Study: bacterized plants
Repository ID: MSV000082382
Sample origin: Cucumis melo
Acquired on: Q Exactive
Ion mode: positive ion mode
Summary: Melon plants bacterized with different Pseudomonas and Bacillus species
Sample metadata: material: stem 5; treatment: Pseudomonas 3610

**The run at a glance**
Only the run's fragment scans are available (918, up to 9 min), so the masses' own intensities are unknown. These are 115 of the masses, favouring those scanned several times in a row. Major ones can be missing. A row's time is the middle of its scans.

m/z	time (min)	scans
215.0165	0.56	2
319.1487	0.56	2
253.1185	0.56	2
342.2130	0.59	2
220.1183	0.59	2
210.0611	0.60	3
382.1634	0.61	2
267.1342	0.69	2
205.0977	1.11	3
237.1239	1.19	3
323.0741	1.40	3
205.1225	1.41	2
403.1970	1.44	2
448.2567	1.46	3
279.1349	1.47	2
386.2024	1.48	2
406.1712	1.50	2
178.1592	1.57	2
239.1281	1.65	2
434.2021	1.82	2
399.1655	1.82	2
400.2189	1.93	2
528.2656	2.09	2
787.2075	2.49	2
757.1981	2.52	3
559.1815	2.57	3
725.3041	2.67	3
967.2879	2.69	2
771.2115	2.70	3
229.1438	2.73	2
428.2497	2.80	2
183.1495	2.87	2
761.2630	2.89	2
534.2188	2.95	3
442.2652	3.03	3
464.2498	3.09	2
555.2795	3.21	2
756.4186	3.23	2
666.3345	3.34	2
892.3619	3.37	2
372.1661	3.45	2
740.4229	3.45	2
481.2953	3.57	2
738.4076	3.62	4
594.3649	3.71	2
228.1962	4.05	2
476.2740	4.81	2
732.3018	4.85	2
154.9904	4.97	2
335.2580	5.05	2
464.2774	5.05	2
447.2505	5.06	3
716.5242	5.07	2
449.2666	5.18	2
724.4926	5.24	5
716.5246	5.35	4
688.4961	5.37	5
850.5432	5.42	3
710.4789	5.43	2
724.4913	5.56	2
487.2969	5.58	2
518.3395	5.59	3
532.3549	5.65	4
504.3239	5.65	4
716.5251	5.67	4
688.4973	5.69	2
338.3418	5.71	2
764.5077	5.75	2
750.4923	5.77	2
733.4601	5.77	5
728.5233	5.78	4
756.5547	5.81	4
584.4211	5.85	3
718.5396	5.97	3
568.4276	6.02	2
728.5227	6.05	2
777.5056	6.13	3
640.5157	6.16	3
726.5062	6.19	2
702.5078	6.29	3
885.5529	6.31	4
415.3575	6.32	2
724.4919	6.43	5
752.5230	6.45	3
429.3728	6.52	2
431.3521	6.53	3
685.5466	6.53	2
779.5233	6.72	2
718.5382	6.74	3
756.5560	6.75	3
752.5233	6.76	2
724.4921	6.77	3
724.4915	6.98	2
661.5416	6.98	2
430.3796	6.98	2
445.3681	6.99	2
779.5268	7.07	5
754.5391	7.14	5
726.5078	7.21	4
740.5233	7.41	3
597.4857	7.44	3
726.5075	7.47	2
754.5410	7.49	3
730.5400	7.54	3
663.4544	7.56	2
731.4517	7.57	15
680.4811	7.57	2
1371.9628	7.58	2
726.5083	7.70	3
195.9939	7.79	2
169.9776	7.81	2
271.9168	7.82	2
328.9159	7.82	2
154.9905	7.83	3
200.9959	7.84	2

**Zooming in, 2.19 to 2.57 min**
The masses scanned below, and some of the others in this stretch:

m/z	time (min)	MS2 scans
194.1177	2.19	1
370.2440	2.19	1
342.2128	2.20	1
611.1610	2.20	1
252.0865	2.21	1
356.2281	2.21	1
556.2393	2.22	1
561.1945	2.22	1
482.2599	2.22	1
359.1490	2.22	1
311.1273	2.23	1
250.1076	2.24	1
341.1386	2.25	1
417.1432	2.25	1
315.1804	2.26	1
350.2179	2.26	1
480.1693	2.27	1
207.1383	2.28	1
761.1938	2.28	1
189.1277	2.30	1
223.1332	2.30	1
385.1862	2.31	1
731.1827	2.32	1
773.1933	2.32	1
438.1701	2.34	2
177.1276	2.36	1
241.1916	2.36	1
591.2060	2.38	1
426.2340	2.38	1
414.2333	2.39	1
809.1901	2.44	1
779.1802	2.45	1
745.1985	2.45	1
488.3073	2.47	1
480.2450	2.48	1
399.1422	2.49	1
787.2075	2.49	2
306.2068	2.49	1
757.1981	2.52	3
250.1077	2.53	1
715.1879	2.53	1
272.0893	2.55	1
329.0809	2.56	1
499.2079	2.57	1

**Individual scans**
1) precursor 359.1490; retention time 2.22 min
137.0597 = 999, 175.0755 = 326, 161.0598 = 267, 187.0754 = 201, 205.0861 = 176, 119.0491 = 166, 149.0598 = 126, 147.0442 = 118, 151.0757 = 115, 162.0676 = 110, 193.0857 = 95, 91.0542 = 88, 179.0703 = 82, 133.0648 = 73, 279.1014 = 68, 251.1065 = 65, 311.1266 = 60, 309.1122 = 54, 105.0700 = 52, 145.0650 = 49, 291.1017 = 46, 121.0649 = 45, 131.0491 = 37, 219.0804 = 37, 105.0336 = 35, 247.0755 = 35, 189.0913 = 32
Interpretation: Tentatively COc1cc(C(O)C(CO)Oc2ccc(C=CCO)cc2OC)ccc1O (C20H24O7, [M+H-H2O]+). Estimated probability 0.59.
Peak assignments: 91.0542 C7H7+; 105.0700 C8H9+; 119.0491 C8H7O+; 121.0649 C8H9O+; 133.0648 C9H9O+; 137.0597 C8H9O2+; 145.0650 C10H9O+; 147.0442 C9H7O2+; 149.0598 C9H9O2+; 151.0757 C9H11O2+; 161.0598 C10H9O2+ loss of C10H14O4; 162.0676 C10H10O2+•; 175.0755 C11H11O2+ loss of C9H12O4; 179.0703 C10H11O3+ loss of C10H12O3; 187.0754 C12H11O2+ loss of C8H12O4; 193.0857 C11H13O3+ loss of C9H10O3; 205.0861 C12H13O3+ loss of C8H10O3; 251.1065 C17H15O2+ loss of C3H8O4; 279.1014 C18H15O3+; 291.1017 C19H15O3+; 309.1122 C19H17O4+
Structure candidates for C20H24O7 [M+H-H2O]+, most likely first: COc1cc(C(O)C(CO)Oc2ccc(C=CCO)cc2OC)ccc1O: 0.59; something else: 0.41

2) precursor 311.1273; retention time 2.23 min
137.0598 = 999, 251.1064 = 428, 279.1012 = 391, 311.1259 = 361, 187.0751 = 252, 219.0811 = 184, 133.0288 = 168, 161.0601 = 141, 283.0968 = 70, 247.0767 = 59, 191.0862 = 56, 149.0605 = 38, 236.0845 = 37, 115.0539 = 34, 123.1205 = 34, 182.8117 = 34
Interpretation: The ion is C19H19O4+. Estimated probability 0.99.
Peak assignments: 133.0288 C8H5O2+ loss of C11H14O2; 137.0598 C8H9O2+ loss of C11H10O2; 161.0601 C10H9O2+ loss of C9H10O2; 187.0751 C12H11O2+ loss of C7H8O2; 191.0862 C15H11+ loss of C4H8O4; 219.0811 C16H11O+ loss of C3H8O3; 251.1064 C17H15O2+ loss of C2H4O2; 279.1012 C18H15O3+ loss of CH4O; 283.0968 C17H15O4+ loss of C2H4; 311.1259 C19H19O4+ precursor
Structure candidates for C19H20O5 [M+H-H2O]+, most likely first: COc1cc(C2COc3c(OC)cc(C=CCO)cc32)ccc1O: 0.08; COc1cc(C2Oc3ccc(C=CCO)cc3C2OC)ccc1O: 0.03; something else: 0.89

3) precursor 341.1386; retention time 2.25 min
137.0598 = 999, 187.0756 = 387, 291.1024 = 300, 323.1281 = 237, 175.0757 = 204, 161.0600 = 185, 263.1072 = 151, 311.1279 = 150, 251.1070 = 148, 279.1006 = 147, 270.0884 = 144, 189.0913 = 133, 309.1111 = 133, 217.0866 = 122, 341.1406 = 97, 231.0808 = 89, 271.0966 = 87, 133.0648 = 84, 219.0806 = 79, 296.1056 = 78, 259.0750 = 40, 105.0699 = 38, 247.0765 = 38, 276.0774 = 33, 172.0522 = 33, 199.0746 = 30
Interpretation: Elutes with scan 1, and the two masses fit one molecule, C20H24O7, as [M+H-H2O]+ there and [M+H-2H2O]+ here. That would make the ion C20H21O5+.
Peak assignments: 133.0648 C9H9O+; 137.0598 C8H9O2+; 161.0600 C10H9O2+ loss of C10H12O3; 175.0757 C11H11O2+ loss of C9H10O3; 187.0756 C12H11O2+ loss of C8H10O3; 189.0913 C12H13O2+ loss of C8H8O3; 217.0866 C13H13O3+ loss of C7H8O2; 219.0806 C16H11O+ loss of C4H10O4; 231.0808 C17H11O+; 251.1070 C17H15O2+ loss of C3H6O3; 259.0750 C18H11O2+; 263.1072 C18H15O2+ loss of C2H6O3; 270.0884 C16H14O4+•; 271.0966 C16H15O4+ loss of C4H6O; 279.1006 C18H15O3+ loss of C2H6O2; 291.1024 C19H15O3+; 309.1111 C19H17O4+ loss of CH4O; 311.1279 C19H19O4+ loss of CH2O; 323.1281 C20H19O4+ loss of H2O; 341.1406 C20H21O5+ precursor

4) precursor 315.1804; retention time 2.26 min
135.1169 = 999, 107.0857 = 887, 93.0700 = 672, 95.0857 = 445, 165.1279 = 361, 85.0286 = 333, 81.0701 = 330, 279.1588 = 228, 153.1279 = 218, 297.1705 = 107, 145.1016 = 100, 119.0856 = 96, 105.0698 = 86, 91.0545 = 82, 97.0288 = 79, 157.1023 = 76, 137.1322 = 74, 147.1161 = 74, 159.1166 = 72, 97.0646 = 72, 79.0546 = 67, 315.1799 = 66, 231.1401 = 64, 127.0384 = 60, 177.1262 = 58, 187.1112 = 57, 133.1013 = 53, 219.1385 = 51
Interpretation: The ion is C16H27O6+. Estimated probability 0.99.
Peak assignments: 79.0546 C6H7+; 81.0701 C6H9+; 85.0286 C4H5O2+; 91.0545 C7H7+; 93.0700 C7H9+; 95.0857 C7H11+; 97.0288 C5H5O2+; 97.0646 C6H9O+; 105.0698 C8H9+; 107.0857 C8H11+; 119.0856 C9H11+ loss of C7H16O6; 127.0384 C6H7O3+ loss of C10H20O3; 133.1013 C10H13+ loss of C6H14O6; 135.1169 C10H15+ loss of C6H12O6; 137.1322 C10H17+ loss of C6H10O6; 145.1016 C11H13+; 147.1161 C11H15+ loss of C5H12O6; 153.1279 C10H17O+ loss of C6H10O5; 157.1023 C12H13+; 159.1166 C12H15+; 165.1279 C11H17O+ loss of C5H10O5; 187.1112 C13H15O+; 219.1385 C14H19O2+; 279.1588 C16H23O4+ loss of 2 H2O; 297.1705 C16H25O5+ loss of H2O; 315.1799 C16H27O6+ precursor

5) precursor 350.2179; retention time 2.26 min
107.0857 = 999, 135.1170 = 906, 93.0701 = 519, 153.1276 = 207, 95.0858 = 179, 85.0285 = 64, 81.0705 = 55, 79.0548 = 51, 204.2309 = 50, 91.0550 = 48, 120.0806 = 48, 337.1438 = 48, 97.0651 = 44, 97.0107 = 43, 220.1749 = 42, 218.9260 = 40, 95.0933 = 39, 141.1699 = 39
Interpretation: Ion C16H32NO7+, likely [M+NH4]+ of C16H28O7; structure open. Estimated probability 0.98.
Peak assignments: 79.0548 C6H7+; 81.0705 C6H9+; 85.0285 C4H5O2+; 91.0550 C7H7+; 93.0701 C7H9+; 95.0858 C7H11+; 97.0651 C6H9O+; 107.0857 C8H11+; 135.1170 C10H15+; 153.1276 C10H17O+ loss of C6H15NO6
Structure candidates for C16H28O7 [M+NH4]+, most likely first: CC(C)C1(OC2OC(CO)C(O)C(O)C2O)CC=C(CO)CC1: 0.05; CC(C)=CCC(O)C(C)=CCOC1OC(CO)C(O)C(O)C1O: 0.05; something else: 0.90

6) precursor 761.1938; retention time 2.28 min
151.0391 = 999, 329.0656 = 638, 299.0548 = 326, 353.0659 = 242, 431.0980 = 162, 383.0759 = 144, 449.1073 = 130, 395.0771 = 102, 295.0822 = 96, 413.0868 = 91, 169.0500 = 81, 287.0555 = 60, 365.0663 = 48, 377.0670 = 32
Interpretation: Ion C35H37O19+, likely [M+H]+ of C35H36O19; structure open. Estimated probability 1.00. Class: Flavonoids.
Peak assignments: 151.0391 C8H7O3+; 169.0500 C8H9O4+; 287.0555 C15H11O6+; 295.0822 C14H15O7+; 299.0548 C16H11O6+; 329.0656 C17H13O7+; 353.0659 C19H13O7+; 365.0663 C20H13O7+; 383.0759 C20H15O8+; 395.0771 C21H15O8+; 413.0868 C21H17O9+; 431.0980 C21H19O10+; 449.1073 C21H21O11+
Structure candidates for C35H36O19 [M+H]+, most likely first: COc1cc(C(=O)OCC2OC(OC3C(c4c(O)cc5oc(-c6ccc(O)c(O)c6)cc(=O)c5c4O)OC(CO)C(O)C3O)C(O)C(O)C2O)ccc1O (in silico): 0.16; COc1cc(C(=O)OCC2OC(Oc3cc4oc(-c5ccc(O)c(O)c5)cc(=O)c4c(O)c3C3OC(CO)C(O)C(O)C3O)C(O)C(O)C2O)ccc1O (in silico): 0.06; something else: 0.78

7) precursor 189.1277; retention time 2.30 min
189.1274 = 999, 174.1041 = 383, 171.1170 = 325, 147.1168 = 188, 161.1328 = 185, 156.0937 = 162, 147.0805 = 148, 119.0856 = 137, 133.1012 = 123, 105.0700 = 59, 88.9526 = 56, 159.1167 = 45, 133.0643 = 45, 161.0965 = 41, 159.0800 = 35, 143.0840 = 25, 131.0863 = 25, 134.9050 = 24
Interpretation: The ion is C13H17O+. Estimated probability 1.00.
Peak assignments: 105.0700 C8H9+ loss of C5H8O; 119.0856 C9H11+ loss of C4H6O; 131.0863 C10H11+ loss of C3H6O; 133.0643 C9H9O+ loss of C4H8; 133.1012 C10H13+ loss of C3H4O; 147.0805 C10H11O+ loss of C3H6; 147.1168 C11H15+ loss of C2H2O; 156.0937 C12H12+•; 159.0800 C11H11O+ loss of C2H6; 159.1167 C12H15+ loss of CH2O; 161.0965 C11H13O+ loss of C2H4; 161.1328 C12H17+ loss of CO; 171.1170 C13H15+ loss of H2O; 174.1041 C12H14O+•; 189.1274 C13H17O+ precursor

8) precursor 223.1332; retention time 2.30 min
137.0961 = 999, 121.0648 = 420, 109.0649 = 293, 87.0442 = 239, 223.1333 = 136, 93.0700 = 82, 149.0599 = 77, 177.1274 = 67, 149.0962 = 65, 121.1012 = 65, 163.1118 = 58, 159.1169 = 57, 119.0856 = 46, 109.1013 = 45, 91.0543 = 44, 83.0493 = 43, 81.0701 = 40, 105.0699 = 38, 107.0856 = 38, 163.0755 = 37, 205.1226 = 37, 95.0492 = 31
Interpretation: The ion is C13H19O3+. Estimated probability 1.00.
Peak assignments: 83.0493 C5H7O+ loss of C8H12O2; 87.0442 C4H7O2+ loss of C9H12O; 91.0543 C7H7+ loss of C6H12O3; 93.0700 C7H9+ loss of C6H10O3; 109.0649 C7H9O+ loss of C6H10O2; 109.1013 C8H13+ loss of C5H6O3; 119.0856 C9H11+ loss of C4H8O3; 121.0648 C8H9O+ loss of C5H10O2; 121.1012 C9H13+ loss of C4H6O3; 137.0961 C9H13O+ loss of C4H6O2; 149.0599 C9H9O2+ loss of C4H10O; 149.0962 C10H13O+ loss of C3H6O2; 159.1169 C12H15+ loss of CH2O2 + H2O; 163.1118 C11H15O+ loss of C2H4O2; 177.1274 C12H17O+ loss of CH2O2; 223.1333 C13H19O3+ precursor

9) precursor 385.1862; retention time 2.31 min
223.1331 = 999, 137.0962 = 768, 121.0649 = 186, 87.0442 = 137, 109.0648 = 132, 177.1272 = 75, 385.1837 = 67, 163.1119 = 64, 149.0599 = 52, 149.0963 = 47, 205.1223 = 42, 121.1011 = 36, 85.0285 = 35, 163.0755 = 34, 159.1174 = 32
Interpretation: Ion C19H29O8+, likely [M+H]+ of C19H28O8; structure open. Estimated probability 0.98.
Peak assignments: 87.0442 C4H7O2+; 109.0648 C7H9O+; 121.0649 C8H9O+; 137.0962 C9H13O+; 149.0599 C9H9O2+; 149.0963 C10H13O+; 163.1119 C11H15O+; 177.1272 C12H17O+; 205.1223 C13H17O2+ loss of C6H12O6; 223.1331 C13H19O3+ loss of C6H10O5; 385.1837 C19H29O8+ precursor
Structure candidates for C19H28O8 [M+H]+, most likely first: CC1=CC(=O)CC(C)(C)C1C=CC(=O)COC1OC(CO)C(O)C(O)C1O (in silico): 0.10; Excoecarioside B, CC1C=CC2(O1)C(COC1OC(CO)C(O)C(O)C1O)=CC(=O)CC2(C)C: 0.07; something else: 0.83

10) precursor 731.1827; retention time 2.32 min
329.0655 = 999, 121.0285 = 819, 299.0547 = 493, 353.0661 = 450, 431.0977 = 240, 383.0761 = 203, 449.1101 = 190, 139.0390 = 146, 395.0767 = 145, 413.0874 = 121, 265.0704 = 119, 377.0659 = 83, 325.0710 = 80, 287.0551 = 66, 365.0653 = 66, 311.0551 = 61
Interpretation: Ion C34H35O18+, likely [M+H]+ of C34H34O18; structure open. Estimated probability 1.00.
Peak assignments: 121.0285 C7H5O2+; 139.0390 C7H7O3+; 265.0704 C13H13O6+; 287.0551 C15H11O6+; 299.0547 C16H11O6+; 311.0551 C17H11O6+; 325.0710 C18H13O6+; 329.0655 C17H13O7+; 353.0661 C19H13O7+; 365.0653 C20H13O7+; 377.0659 C21H13O7+; 383.0761 C20H15O8+; 395.0767 C21H15O8+; 413.0874 C21H17O9+; 431.0977 C21H19O10+

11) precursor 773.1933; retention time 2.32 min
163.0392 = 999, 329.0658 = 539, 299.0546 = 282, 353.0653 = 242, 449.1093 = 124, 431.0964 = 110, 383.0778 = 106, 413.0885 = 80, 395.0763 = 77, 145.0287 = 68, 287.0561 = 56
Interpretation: Ion C36H37O19+, likely [M+H]+ of C36H36O19; structure open. Estimated probability 1.00.
Peak assignments: 145.0287 C9H5O2+; 163.0392 C9H7O3+; 287.0561 C15H11O6+; 299.0546 C16H11O6+; 329.0658 C17H13O7+; 353.0653 C19H13O7+; 383.0778 C20H15O8+; 395.0763 C21H15O8+; 413.0885 C21H17O9+; 431.0964 C21H19O10+; 449.1093 C21H21O11+
Structure candidates for C36H36O19 [M+H]+, most likely first: O=C(C=Cc1ccc(O)c(O)c1)OCC1OC(OC2C(c3c(O)cc4oc(-c5ccc(O)c(O)c5)cc(=O)c4c3O)OC(CO)C(O)C2O)C(O)C(O)C1O (in silico): 0.14; O=C(C=Cc1ccc(O)c(O)c1)OCC1OC(Oc2cc3oc(-c4ccc(O)c(O)c4)cc(=O)c3c(O)c2C2OC(CO)C(O)C(O)C2O)C(O)C(O)C1O (in silico): 0.06; something else: 0.80

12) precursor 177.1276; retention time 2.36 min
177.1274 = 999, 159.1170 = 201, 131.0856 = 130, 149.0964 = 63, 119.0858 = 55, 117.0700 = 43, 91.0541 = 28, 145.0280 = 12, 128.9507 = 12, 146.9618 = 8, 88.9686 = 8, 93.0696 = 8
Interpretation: The ion is C12H17O+. Estimated probability 1.00.
Peak assignments: 91.0541 C7H7+ loss of C5H10O; 117.0700 C9H9+ loss of C3H8O; 119.0858 C9H11+ loss of C3H6O; 131.0856 C10H11+ loss of C2H6O; 149.0964 C10H13O+ loss of C2H4; 159.1170 C12H15+ loss of H2O; 177.1274 C12H17O+ precursor

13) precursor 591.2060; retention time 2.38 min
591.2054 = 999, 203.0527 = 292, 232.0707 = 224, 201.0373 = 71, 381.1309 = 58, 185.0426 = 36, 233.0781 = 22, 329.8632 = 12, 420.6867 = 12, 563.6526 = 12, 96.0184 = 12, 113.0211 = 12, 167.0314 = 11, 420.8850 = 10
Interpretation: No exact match. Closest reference: a known compound, COc1ccc(C(OC2OC(CO)C(O)C(O)C2O)C(CO)Oc2ccc(C=CCO)cc2OC)cc1O ([M+Na]+ 561.1942), shifted by +30.0106 (+CH2O). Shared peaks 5, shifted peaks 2. That gives C27H36O13 ([M+Na]+). The scaffold is a hypothesis.
Peak assignments: 113.0211 C3H6NaO3+; 185.0426 C6H10NaO5+; 201.0373 C6H10NaO6+; 203.0527 C6H12NaO6+; 232.0707 C11H13NaO4+•; 381.1309 C20H22NaO6+; 591.2054 C27H36NaO13+ precursor

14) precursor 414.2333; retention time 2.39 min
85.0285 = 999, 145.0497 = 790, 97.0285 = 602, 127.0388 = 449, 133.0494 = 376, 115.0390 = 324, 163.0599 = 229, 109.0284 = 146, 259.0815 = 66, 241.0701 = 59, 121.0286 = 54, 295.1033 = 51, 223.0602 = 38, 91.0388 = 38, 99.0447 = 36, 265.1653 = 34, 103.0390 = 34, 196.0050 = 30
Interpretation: Ion C17H36NO10+, likely [M+NH4]+ of C17H32O10; structure open. Estimated probability 1.00.
Peak assignments: 85.0285 C4H5O2+; 97.0285 C5H5O2+; 109.0284 C6H5O2+; 115.0390 C5H7O3+; 121.0286 C7H5O2+; 127.0388 C6H7O3+; 133.0494 C5H9O4+; 145.0497 C6H9O4+; 163.0599 C6H11O5+
Structure candidates for C17H32O10 [M+NH4]+, most likely first: hexyl 6-O-pentopyranosylhexopyranoside, CCCCCCOC1OC(COC2OCC(O)C(O)C2O)C(O)C(O)C1O: 0.42; 1-Hexanol arabinosylglucoside, CCCCCCOC1OC(COC2OC(CO)C(O)C2O)C(O)C(O)C1O: 0.09; something else: 0.49

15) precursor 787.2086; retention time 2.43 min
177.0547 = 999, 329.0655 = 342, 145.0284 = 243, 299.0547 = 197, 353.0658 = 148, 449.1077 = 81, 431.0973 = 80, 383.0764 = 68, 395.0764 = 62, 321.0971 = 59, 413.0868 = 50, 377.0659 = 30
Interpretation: [M+H]+ of C37H38O19: COc1cc(C=CC(=O)OCC2OC(OC3C(c4c(O)cc5oc(-c6ccc(O)c(O)c6)cc(=O)c5c4O)OC(CO)C(O)C3O)C(O)C(O)C2O)ccc1O, or an isomer much like it. Estimated probability 0.99.
Peak assignments: 145.0284 C9H5O2+; 177.0547 C10H9O3+; 299.0547 C16H11O6+; 321.0971 C16H17O7+; 329.0655 C17H13O7+; 353.0658 C19H13O7+; 383.0764 C20H15O8+; 395.0764 C21H15O8+; 413.0868 C21H17O9+; 431.0973 C21H19O10+; 449.1077 C21H21O11+
Structure candidates for C37H38O19 [M+H]+, most likely first: COc1cc(C=CC(=O)OCC2OC(OC3C(c4c(O)cc5oc(-c6ccc(O)c(O)c6)cc(=O)c5c4O)OC(CO)C(O)C3O)C(O)C(O)C2O)ccc1O: 0.19; 7-O-(6-feruoylglucosyl)isoorientin, COc1cc(C=CC(=O)OCC2OC(Oc3cc4oc(-c5ccc(O)c(O)c5)cc(=O)c4c(O)c3C3OC(CO)C(O)C(O)C3O)C(O)C(O)C2O)ccc1O: 0.08; something else: 0.73

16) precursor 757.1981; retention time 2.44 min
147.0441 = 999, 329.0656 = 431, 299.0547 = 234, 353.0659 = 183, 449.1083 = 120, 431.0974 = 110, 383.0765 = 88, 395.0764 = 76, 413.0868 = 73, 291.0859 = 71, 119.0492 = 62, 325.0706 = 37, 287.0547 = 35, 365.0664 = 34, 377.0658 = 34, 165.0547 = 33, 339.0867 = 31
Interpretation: Level 3: C36H36O18 | [M+H]+ | Isoorientin-2''-O-(6'''-(E)-P-coumaroyl)-glucoside or isomer | O=C(C=Cc1ccc(O)cc1)OCC1OC(OC2C(c3c(O)cc4oc(-c5ccc(O)c(O)c5)cc(=O)c4c3O)OC(CO)C(O)C2O)C(O)C(O)C1O.
Peak assignments: 147.0441 C9H7O2+; 165.0547 C9H9O3+; 287.0547 C15H11O6+; 291.0859 C15H15O6+; 299.0547 C16H11O6+; 329.0656 C17H13O7+; 353.0659 C19H13O7+; 377.0658 C21H13O7+; 383.0765 C20H15O8+; 413.0868 C21H17O9+; 449.1083 C21H21O11+

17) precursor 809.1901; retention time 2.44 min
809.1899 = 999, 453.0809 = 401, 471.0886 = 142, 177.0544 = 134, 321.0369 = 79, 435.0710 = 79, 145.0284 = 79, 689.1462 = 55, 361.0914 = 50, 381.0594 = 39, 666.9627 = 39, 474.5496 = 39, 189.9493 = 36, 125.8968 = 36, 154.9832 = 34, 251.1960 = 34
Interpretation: Appears at about the same time as scan 15, and together they fit one molecule, C37H38O19, as [M+H]+ there and [M+Na]+ here. [M+Na]+ of C37H38O19: COc1cc(C=CC(=O)OCC2OC(OC3C(c4c(O)cc5oc(-c6ccc(O)c(O)c6)cc(=O)c5c4O)OC(CO)C(O)C3O)C(O)C(O)C2O)ccc1O, or an isomer much like it. Estimated probability 0.95.
Peak assignments: 145.0284 C9H5O2+; 177.0544 C10H9O3+; 321.0369 C16H10NaO6+; 361.0914 C18H17O8+; 435.0710 C23H15O9+; 471.0886 C21H20NaO11+; 689.1462 C33H30NaO15+ loss of C4H8O4; 809.1899 C37H38NaO19+ precursor
Structure candidates for C37H38O19 [M+Na]+, most likely first: COc1cc(C=CC(=O)OCC2OC(OC3C(c4c(O)cc5oc(-c6ccc(O)c(O)c6)cc(=O)c5c4O)OC(CO)C(O)C3O)C(O)C(O)C2O)ccc1O: 0.23; something else: 0.77

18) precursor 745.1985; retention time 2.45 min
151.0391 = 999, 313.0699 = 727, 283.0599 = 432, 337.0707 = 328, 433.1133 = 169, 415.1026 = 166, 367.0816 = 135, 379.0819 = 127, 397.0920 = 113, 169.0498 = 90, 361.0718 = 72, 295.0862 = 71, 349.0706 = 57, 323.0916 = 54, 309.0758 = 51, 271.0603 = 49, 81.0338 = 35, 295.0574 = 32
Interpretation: Ion C35H37O18+, likely [M+H]+ of C35H36O18; structure open. Estimated probability 0.99.
Peak assignments: 151.0391 C8H7O3+; 169.0498 C8H9O4+; 271.0603 C15H11O5+; 283.0599 C16H11O5+; 309.0758 C18H13O5+; 313.0699 C17H13O6+; 323.0916 C19H15O5+; 337.0707 C19H13O6+; 349.0706 C20H13O6+; 361.0718 C21H13O6+; 367.0816 C20H15O7+; 379.0819 C21H15O7+; 397.0920 C21H17O8+; 415.1026 C21H19O9+; 433.1133 C21H21O10+
Structure candidates for C35H36O18 [M+H]+, most likely first: COc1cc(C(=O)OCC2OC(OC3C(c4c(O)cc5oc(-c6ccc(O)cc6)cc(=O)c5c4O)OC(CO)C(O)C3O)C(O)C(O)C2O)ccc1O (in silico): 0.10; something else: 0.90

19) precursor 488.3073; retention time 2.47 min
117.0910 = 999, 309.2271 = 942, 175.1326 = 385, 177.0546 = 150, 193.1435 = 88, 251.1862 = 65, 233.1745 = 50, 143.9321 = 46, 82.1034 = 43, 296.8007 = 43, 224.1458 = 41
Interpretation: Ion C21H46NO11+, likely [M+NH4]+ of C21H42O11; structure open. Estimated probability 0.98.
Peak assignments: 117.0910 C6H13O2+; 175.1326 C9H19O3+; 177.0546 C10H9O3+; 193.1435 C9H21O4+; 233.1745 C12H25O4+; 251.1862 C12H27O5+; 309.2271 C15H33O6+ loss of C6H13NO5
Structure candidates for C21H42O11 [M+NH4]+, most likely first: CC(O)COC(C)COC(C)COC(C)COC(C)COC1OC(CO)C(O)C(O)C1O (in silico): 0.09; CC(CO)OCC(C)OCC(C)OCC(C)OCC(C)OC1OC(CO)C(O)C(O)C1O (in silico): 0.09; something else: 0.82

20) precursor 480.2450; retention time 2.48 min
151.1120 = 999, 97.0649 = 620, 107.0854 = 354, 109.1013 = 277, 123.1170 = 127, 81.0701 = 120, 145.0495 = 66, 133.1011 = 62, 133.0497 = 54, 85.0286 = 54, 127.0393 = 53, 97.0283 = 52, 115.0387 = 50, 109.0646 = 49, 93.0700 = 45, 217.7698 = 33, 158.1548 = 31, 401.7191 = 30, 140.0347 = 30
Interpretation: Ion C21H38NO11+, likely [M+NH4]+ of C21H34O11; structure open. Estimated probability 0.99.
Peak assignments: 81.0701 C6H9+; 85.0286 C4H5O2+; 93.0700 C7H9+; 97.0283 C5H5O2+; 97.0649 C6H9O+; 107.0854 C8H11+; 109.0646 C7H9O+; 109.1013 C8H13+; 115.0387 C5H7O3+; 123.1170 C9H15+; 127.0393 C6H7O3+; 133.0497 C5H9O4+; 133.1011 C10H13+; 145.0495 C6H9O4+; 151.1120 C10H15O+

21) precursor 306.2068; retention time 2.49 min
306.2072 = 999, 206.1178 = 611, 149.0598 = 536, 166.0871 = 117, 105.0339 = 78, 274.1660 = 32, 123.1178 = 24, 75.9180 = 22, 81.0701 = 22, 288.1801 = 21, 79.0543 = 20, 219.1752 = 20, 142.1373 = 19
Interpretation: Ion C18H28NO3+, likely [M+H]+ of C18H27NO3; structure open. Estimated probability 0.99.
Peak assignments: 105.0339 C7H5O+; 149.0598 C9H9O2+ loss of C9H19NO; 166.0871 C9H12NO2+ loss of C9H16O; 206.1178 C12H16NO2+ loss of C6H12O; 306.2072 C18H28NO3+ precursor
Structure candidates for C18H27NO3 [M+H]+, most likely first: CC1(C)CC(O)CC(C)(C)N1CCOC(=O)c1ccccc1 (in silico): 0.20; something else: 0.80

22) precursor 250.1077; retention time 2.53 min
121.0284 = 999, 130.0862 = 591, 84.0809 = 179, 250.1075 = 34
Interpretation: Ion C13H16NO4+, likely [M+H]+ of C13H15NO4; structure open. Estimated probability 0.98.
Peak assignments: 84.0809 C5H10N+ loss of C8H6O4; 121.0284 C7H5O2+ loss of C6H11NO2; 130.0862 C6H12NO2+ loss of C7H4O2; 250.1075 C13H16NO4+ precursor
Structure candidates for C13H15NO4 [M+H]+, most likely first: 1-(4-hydroxybenzoyl)piperidine-2-carboxylic acid, O=C(O)C1CCCCN1C(=O)c1ccc(O)cc1: 0.12; 1-(4-hydroxybenzoyl)-2-methylpyrrolidine-2-carboxylic acid, CC1(C(=O)O)CCCN1C(=O)c1ccc(O)cc1: 0.05; something else: 0.83

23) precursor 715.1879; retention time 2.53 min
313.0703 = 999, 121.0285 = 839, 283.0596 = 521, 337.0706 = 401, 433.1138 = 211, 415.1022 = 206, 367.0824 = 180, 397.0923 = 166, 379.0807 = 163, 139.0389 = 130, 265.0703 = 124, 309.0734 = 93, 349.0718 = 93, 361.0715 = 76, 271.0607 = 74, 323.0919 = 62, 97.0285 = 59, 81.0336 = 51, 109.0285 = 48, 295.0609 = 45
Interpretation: Ion C34H35O17+, likely [M+H]+ of C34H34O17; structure open. Estimated probability 0.99.
Peak assignments: 81.0336 C5H5O+; 97.0285 C5H5O2+; 109.0285 C6H5O2+; 121.0285 C7H5O2+; 139.0389 C7H7O3+; 265.0703 C13H13O6+; 271.0607 C15H11O5+; 283.0596 C16H11O5+; 295.0609 C17H11O5+; 313.0703 C17H13O6+; 323.0919 C19H15O5+; 337.0706 C19H13O6+; 349.0718 C20H13O6+; 361.0715 C21H13O6+; 367.0824 C20H15O7+; 379.0807 C21H15O7+; 397.0923 C21H17O8+; 415.1022 C21H19O9+; 433.1138 C21H21O10+
Structure candidates for C34H34O17 [M+H]+, most likely first: O=C(OCC1OC(OC2C(c3c(O)cc4oc(-c5ccc(O)cc5)cc(=O)c4c3O)OC(CO)C(O)C2O)C(O)C(O)C1O)c1ccc(O)cc1 (in silico): 0.15; O=C(OCC1OC(Oc2cc3oc(-c4ccc(O)cc4)cc(=O)c3c(O)c2C2OC(CO)C(O)C(O)C2O)C(O)C(O)C1O)c1ccc(O)cc1 (in silico): 0.06; something else: 0.79

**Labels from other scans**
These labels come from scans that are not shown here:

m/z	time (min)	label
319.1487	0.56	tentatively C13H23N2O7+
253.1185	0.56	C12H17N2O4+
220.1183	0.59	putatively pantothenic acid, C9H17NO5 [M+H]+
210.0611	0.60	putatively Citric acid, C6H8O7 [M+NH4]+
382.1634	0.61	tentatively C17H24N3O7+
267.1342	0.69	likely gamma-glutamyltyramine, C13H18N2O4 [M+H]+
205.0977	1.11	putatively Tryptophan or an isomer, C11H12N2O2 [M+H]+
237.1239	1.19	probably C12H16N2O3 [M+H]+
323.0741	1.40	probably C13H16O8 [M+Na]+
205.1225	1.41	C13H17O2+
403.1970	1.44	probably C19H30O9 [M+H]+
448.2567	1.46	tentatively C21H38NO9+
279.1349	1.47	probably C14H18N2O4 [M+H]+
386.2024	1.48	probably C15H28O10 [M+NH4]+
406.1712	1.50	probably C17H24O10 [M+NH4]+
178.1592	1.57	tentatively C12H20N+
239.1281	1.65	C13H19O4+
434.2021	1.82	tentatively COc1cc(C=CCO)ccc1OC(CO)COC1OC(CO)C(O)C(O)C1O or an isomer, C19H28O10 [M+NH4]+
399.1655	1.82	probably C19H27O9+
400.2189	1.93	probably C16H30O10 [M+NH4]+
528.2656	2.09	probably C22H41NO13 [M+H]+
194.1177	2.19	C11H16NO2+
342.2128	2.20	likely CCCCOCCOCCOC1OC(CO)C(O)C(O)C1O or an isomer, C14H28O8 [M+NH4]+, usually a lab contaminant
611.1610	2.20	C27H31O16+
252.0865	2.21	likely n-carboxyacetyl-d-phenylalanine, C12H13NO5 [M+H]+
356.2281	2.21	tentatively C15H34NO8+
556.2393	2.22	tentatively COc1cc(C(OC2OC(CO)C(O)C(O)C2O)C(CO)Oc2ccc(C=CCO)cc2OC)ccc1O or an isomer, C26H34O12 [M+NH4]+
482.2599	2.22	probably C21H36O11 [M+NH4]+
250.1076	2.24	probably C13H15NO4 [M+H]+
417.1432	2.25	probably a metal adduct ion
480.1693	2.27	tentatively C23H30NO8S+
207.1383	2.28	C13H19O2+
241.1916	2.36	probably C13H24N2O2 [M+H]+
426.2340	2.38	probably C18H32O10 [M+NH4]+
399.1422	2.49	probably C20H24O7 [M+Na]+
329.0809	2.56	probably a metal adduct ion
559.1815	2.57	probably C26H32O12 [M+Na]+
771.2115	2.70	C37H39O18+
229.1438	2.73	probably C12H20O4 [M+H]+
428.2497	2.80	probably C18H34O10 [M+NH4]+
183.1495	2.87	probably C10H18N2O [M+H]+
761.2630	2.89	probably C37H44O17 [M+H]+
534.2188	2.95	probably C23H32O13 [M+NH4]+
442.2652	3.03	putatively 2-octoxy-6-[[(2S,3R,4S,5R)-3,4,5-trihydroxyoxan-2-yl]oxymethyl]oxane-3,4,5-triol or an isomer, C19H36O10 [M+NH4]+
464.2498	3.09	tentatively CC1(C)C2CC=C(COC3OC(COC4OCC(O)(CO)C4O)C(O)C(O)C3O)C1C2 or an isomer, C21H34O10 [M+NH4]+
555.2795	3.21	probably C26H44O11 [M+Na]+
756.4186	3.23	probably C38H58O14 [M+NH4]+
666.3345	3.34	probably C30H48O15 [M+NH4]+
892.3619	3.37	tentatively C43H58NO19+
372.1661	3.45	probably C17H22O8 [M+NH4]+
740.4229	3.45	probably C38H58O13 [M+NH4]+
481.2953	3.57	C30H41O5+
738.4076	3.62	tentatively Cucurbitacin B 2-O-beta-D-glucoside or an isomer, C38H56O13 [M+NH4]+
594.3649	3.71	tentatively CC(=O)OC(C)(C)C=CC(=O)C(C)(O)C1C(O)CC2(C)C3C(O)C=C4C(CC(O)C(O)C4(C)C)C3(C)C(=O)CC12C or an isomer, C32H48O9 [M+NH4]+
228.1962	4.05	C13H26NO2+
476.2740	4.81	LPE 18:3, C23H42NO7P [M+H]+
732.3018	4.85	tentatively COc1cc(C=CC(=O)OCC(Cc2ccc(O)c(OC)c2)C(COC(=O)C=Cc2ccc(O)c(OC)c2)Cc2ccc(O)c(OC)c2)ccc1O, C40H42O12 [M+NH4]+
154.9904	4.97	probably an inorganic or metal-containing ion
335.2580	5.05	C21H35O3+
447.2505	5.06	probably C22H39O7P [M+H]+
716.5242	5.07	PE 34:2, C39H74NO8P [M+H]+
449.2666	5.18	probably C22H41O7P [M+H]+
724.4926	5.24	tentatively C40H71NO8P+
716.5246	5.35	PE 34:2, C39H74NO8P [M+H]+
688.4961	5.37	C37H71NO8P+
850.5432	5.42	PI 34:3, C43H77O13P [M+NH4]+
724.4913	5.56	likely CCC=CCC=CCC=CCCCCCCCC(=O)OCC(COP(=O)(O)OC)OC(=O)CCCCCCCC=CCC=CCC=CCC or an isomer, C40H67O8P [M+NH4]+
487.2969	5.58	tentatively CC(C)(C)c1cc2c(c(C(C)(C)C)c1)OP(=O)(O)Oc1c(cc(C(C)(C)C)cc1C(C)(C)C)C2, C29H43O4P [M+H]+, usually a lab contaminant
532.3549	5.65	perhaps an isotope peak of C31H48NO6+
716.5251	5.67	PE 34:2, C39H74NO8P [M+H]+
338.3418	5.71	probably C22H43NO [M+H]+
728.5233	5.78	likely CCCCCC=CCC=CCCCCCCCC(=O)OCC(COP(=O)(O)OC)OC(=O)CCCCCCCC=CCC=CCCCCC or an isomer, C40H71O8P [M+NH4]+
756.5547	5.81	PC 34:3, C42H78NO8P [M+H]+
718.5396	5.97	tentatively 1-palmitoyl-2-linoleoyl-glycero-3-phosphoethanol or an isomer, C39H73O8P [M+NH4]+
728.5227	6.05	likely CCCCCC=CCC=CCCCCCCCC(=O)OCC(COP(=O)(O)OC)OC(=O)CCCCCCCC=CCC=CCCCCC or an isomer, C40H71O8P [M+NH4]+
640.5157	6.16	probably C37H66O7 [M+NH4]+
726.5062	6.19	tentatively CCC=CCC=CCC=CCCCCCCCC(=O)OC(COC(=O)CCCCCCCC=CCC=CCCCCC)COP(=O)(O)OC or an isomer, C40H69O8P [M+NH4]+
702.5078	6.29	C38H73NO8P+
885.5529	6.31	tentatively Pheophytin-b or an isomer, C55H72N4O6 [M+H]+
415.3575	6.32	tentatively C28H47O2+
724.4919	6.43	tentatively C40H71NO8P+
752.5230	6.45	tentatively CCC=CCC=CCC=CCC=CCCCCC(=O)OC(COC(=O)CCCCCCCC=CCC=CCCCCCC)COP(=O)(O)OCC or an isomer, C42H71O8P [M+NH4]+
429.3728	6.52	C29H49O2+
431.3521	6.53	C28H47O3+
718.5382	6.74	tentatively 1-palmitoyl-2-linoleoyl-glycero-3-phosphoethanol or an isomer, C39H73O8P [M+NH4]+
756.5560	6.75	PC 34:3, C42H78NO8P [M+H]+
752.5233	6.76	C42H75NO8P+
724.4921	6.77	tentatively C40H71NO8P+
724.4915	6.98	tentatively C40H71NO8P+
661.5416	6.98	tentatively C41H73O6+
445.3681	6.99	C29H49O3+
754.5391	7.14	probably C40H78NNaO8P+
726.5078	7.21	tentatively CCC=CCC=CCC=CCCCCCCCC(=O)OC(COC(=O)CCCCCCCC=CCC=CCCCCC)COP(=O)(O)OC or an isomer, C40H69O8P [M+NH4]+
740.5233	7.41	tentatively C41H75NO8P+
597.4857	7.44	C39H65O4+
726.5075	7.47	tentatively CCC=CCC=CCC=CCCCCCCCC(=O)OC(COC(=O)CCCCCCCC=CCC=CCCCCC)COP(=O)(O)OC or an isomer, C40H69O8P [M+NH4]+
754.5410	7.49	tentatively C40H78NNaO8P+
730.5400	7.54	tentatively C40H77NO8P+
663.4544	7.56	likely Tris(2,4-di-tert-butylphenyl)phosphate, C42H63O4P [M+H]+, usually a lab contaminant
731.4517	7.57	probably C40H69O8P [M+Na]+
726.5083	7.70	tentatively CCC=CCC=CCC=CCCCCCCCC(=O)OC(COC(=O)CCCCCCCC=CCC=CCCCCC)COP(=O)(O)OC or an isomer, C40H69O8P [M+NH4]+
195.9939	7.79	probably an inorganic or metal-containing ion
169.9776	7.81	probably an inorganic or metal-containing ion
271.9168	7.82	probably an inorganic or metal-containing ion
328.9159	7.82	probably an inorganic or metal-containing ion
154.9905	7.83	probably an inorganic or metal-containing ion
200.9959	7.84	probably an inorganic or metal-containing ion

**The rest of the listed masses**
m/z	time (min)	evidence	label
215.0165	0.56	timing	probably [M+Na]+ of the molecule that gives 210.0611 (putatively Citric acid)
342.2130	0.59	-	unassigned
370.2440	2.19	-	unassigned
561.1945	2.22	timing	probably [M+Na]+ of the molecule that gives 556.2393 (C26H34O12)
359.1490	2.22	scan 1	tentatively COc1cc(C(O)C(CO)Oc2ccc(C=CCO)cc2OC)ccc1O, C20H24O7 [M+H-H2O]+
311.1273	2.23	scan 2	C19H19O4+
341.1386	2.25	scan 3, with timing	probably [M+H-2H2O]+ of the molecule that gives 359.1490 (tentatively COc1cc(C(O)C(CO)Oc2ccc(C=CCO)cc2OC)ccc1O)
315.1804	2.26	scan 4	C16H27O6+
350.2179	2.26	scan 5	probably C16H28O7 [M+NH4]+
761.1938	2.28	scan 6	probably C35H36O19 [M+H]+
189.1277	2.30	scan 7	C13H17O+
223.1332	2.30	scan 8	C13H19O3+
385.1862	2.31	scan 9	probably C19H28O8 [M+H]+
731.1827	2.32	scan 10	probably C34H34O18 [M+H]+
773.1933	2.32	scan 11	probably C36H36O19 [M+H]+
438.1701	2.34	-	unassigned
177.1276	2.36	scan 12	C12H17O+
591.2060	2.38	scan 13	probably C27H36O13 [M+Na]+
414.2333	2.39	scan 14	probably C17H32O10 [M+NH4]+
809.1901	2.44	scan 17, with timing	probably [M+Na]+ of the molecule that gives 787.2075 (C37H38O19)
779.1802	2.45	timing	probably [M+Na]+ of the molecule that gives 757.1981 (C36H36O18)
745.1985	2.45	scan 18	probably C35H36O18 [M+H]+
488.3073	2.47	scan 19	probably C21H42O11 [M+NH4]+
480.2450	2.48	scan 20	probably C21H34O11 [M+NH4]+
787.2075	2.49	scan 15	COc1cc(C=CC(=O)OCC2OC(OC3C(c4c(O)cc5oc(-c6ccc(O)c(O)c6)cc(=O)c5c4O)OC(CO)C(O)C3O)C(O)C(O)C2O)ccc1O or an isomer, C37H38O19 [M+H]+
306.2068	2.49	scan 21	probably C18H27NO3 [M+H]+
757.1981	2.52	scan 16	tentatively Isoorientin-2''-O-(6'''-(E)-P-coumaroyl)-glucoside or an isomer, C36H36O18 [M+H]+
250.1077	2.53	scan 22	probably C13H15NO4 [M+H]+
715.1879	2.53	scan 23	probably C34H34O17 [M+H]+
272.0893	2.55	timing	probably [M+Na]+ of the molecule that gives 250.1077 (C13H15NO4)
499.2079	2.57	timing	probably [2M+H]+ of the molecule that gives 250.1077 (C13H15NO4)
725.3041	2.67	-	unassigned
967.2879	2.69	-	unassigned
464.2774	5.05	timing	probably [M+NH4]+ of the molecule that gives 447.2505 (C22H39O7P)
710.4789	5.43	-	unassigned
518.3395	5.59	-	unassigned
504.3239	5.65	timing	probably [M+NH4]+ of the molecule that gives 487.2969 (C29H43O4P), usually a lab contaminant
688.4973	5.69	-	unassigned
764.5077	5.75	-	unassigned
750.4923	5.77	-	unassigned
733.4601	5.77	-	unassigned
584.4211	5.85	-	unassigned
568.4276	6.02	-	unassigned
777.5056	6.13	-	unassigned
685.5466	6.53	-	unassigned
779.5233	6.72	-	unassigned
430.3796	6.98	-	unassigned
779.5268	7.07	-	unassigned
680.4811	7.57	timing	probably [M+NH4]+ of the molecule that gives 663.4544 (likely Tris(2,4-di-tert-butylphenyl)phosphate), usually a lab contaminant
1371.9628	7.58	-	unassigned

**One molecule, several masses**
- At 0.60 min, 2 masses probably come from one molecule, putatively Citric acid (C6H8O7): 210.0611 [M+NH4]+ and 215.0165 [M+Na]+.
- At 2.22 min, 2 masses probably come from one molecule, tentatively COc1cc(C(OC2OC(CO)C(O)C(O)C2O)C(CO)Oc2ccc(C=CCO)cc2OC)ccc1O or an isomer (C26H34O12): 556.2393 [M+NH4]+ and 561.1945 [M+Na]+.
- At 2.22 min, 2 masses probably come from one molecule, tentatively COc1cc(C(O)C(CO)Oc2ccc(C=CCO)cc2OC)ccc1O (C20H24O7): 359.1490 [M+H-H2O]+ and 341.1386 [M+H-2H2O]+.
- At 2.49 min, 2 masses probably come from one molecule, COc1cc(C=CC(=O)OCC2OC(OC3C(c4c(O)cc5oc(-c6ccc(O)c(O)c6)cc(=O)c5c4O)OC(CO)C(O)C3O)C(O)C(O)C2O)ccc1O or an isomer (C37H38O19): 787.2075 [M+H]+ and 809.1901 [M+Na]+.
- At 2.52 min, 2 masses probably come from one molecule, tentatively Isoorientin-2''-O-(6'''-(E)-P-coumaroyl)-glucoside or an isomer (C36H36O18): 757.1981 [M+H]+ and 779.1802 [M+Na]+.
- At 2.53 min, 3 masses probably come from one molecule, C13H15NO4: 250.1077 [M+H]+, 272.0893 [M+Na]+ and 499.2079 [2M+H]+.
- At 5.06 min, 2 masses probably come from one molecule, C22H39O7P: 447.2505 [M+H]+ and 464.2774 [M+NH4]+.
- At 5.58 min, 2 masses probably come from one molecule, tentatively CC(C)(C)c1cc2c(c(C(C)(C)C)c1)OP(=O)(O)Oc1c(cc(C(C)(C)C)cc1C(C)(C)C)C2 (C29H43O4P), usually a lab contaminant: 487.2969 [M+H]+ and 504.3239 [M+NH4]+.
- At 7.56 min, 2 masses probably come from one molecule, likely Tris(2,4-di-tert-butylphenyl)phosphate (C42H63O4P), usually a lab contaminant: 663.4544 [M+H]+ and 680.4811 [M+NH4]+.